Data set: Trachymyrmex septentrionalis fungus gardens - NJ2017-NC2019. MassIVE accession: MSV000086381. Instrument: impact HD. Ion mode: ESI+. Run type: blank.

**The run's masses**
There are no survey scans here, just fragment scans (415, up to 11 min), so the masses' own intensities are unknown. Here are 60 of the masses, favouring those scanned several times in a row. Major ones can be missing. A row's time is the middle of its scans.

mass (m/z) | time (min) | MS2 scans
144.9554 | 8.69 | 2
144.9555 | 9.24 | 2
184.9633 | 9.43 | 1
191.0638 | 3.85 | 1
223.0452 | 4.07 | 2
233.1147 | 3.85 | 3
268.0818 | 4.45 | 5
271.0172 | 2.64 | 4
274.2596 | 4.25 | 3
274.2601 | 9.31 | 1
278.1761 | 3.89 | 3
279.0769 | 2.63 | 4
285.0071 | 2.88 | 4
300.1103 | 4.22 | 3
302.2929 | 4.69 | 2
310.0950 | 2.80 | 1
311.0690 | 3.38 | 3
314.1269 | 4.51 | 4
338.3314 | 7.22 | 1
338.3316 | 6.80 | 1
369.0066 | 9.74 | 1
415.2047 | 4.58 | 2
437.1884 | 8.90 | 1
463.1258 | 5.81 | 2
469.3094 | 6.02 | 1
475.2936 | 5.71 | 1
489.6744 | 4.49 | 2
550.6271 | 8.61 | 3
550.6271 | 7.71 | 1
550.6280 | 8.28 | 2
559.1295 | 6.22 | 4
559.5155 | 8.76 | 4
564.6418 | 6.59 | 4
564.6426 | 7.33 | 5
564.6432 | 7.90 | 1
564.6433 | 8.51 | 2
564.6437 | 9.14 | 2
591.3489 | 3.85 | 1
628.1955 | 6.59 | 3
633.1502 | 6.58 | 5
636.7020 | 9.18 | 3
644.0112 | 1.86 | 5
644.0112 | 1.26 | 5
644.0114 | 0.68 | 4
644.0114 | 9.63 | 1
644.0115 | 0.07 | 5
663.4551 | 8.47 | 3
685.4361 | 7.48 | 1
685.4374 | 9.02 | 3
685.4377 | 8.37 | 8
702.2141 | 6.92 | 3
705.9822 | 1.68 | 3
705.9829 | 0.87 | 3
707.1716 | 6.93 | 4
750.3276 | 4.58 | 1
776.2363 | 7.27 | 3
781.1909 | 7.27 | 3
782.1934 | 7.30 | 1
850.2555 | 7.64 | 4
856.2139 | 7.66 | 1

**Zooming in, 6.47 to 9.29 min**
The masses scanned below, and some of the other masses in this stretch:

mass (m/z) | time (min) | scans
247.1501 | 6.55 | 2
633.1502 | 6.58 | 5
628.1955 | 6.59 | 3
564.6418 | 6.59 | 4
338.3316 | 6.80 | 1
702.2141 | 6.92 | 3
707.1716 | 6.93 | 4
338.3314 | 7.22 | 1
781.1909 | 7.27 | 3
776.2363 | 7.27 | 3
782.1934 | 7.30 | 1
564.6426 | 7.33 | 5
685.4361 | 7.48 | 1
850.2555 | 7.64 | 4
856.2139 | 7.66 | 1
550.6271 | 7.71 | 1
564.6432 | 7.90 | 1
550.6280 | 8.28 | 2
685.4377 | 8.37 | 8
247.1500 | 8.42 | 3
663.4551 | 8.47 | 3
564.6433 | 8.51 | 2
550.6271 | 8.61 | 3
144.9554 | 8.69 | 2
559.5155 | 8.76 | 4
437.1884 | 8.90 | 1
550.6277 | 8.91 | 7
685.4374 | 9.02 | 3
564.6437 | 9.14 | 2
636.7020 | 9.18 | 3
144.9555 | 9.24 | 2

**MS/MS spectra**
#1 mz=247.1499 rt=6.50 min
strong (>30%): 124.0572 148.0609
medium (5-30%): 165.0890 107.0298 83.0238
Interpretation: Unknown.

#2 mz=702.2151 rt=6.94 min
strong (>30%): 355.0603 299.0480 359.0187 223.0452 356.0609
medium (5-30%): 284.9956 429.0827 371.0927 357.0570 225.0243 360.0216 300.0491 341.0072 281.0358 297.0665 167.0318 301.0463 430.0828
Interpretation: Candidate ion formulas, none certain: C30H35F3N3O13+ 0.86; C32H36N3O15+ 0.13. The first would be C30H34F3N3O13 as [M+H]+. Assuming C30H35F3N3O13+: peaks explained: 225.0243 C6H9O9+, 223.0452 C7H11O8+, 167.0318 C6H6F3O2+.

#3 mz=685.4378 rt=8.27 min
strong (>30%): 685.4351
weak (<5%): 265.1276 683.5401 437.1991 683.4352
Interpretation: The ion is C42H63NaO4P+. Another ion of the same compound would help confirm this.

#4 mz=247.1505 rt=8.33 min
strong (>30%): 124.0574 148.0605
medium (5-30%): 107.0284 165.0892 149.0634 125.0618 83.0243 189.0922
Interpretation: No annotation.

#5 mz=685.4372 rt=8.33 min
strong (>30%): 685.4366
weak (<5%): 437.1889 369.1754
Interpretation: Likely Tris(2,4-di-tert-butylphenyl)phosphate, CC(C)(C)c1ccc(OP(=O)(Oc2ccc(C(C)(C)C)cc2C(C)(C)C)Oc2ccc(C(C)(C)C)cc2C(C)(C)C)c(C(C)(C)C)c1 (C42H63O4P, [M+Na]+). (p = 0.78). Likely class: Organic phosphoric acids and derivatives. Another ion of the same compound would help confirm this.
Peaks:
- 685.4366 = C42H63NaO4P+ (precursor)
- 437.1889 = C26H30O4P+

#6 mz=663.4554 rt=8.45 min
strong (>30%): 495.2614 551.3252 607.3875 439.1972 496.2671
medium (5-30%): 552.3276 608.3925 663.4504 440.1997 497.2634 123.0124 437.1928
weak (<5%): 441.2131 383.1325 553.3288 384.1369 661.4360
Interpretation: The ion is C42H64O4P+. This scan alone may not settle the call.

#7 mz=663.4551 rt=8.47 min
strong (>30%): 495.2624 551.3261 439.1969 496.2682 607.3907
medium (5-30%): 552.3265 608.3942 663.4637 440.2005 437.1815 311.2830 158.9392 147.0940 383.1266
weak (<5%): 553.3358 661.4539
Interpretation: The ion is C42H64O4P+. This scan alone may not settle the call.

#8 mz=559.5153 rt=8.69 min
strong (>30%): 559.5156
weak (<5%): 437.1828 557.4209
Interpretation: Reads as inorganic or metal-containing ion. This scan alone may not settle the call. (p = 0.78)

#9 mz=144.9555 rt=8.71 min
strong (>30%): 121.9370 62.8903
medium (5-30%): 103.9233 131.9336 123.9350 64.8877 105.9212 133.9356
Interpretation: Reads as inorganic or metal-containing ion. (p = 0.80)

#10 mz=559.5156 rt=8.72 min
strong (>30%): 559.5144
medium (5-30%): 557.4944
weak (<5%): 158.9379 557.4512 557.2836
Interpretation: Reads as inorganic or metal-containing ion. This scan alone may not settle the call. (p = 0.78)

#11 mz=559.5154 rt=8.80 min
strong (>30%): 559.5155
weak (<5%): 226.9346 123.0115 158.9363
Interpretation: Reads as inorganic or metal-containing ion. This scan alone may not settle the call. (p = 0.78)

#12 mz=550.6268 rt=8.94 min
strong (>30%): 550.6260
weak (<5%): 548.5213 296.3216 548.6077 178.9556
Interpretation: Reads as inorganic or metal-containing ion. (p = 0.65)

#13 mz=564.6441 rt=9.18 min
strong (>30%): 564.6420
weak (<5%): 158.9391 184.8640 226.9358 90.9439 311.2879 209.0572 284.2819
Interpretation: Reads as inorganic or metal-containing ion. (p = 0.65)

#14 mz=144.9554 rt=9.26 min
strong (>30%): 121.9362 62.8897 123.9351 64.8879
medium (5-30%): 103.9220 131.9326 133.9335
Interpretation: Reads as inorganic or metal-containing ion. (p = 0.80)

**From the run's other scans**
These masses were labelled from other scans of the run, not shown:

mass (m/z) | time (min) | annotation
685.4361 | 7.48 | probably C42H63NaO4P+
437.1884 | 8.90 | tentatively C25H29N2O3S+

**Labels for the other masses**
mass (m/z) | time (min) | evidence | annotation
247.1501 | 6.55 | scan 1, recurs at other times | unlabelled (perhaps background, or a peak's tail)
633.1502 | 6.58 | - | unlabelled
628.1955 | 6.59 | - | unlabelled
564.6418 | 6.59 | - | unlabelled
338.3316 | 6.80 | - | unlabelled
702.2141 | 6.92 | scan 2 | unlabelled
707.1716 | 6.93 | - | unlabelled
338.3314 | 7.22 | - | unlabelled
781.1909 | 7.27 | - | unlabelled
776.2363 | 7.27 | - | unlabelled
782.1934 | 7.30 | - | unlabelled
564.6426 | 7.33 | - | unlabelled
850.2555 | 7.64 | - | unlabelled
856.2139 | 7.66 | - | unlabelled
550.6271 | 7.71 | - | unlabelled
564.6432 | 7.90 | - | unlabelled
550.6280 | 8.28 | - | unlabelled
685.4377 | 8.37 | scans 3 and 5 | likely Tris(2,4-di-tert-butylphenyl)phosphate, C42H63O4P [M+Na]+, usually a lab contaminant
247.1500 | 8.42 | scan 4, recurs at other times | unlabelled (perhaps background, or a peak's tail)
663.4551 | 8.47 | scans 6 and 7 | probably C42H64O4P+
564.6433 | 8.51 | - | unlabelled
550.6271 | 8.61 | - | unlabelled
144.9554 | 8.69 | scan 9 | probably an inorganic or metal-containing ion
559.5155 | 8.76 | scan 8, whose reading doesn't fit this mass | unlabelled
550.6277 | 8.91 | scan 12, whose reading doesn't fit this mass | unlabelled
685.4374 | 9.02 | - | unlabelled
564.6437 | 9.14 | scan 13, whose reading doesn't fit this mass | unlabelled
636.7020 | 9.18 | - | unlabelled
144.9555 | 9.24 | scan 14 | probably an inorganic or metal-containing ion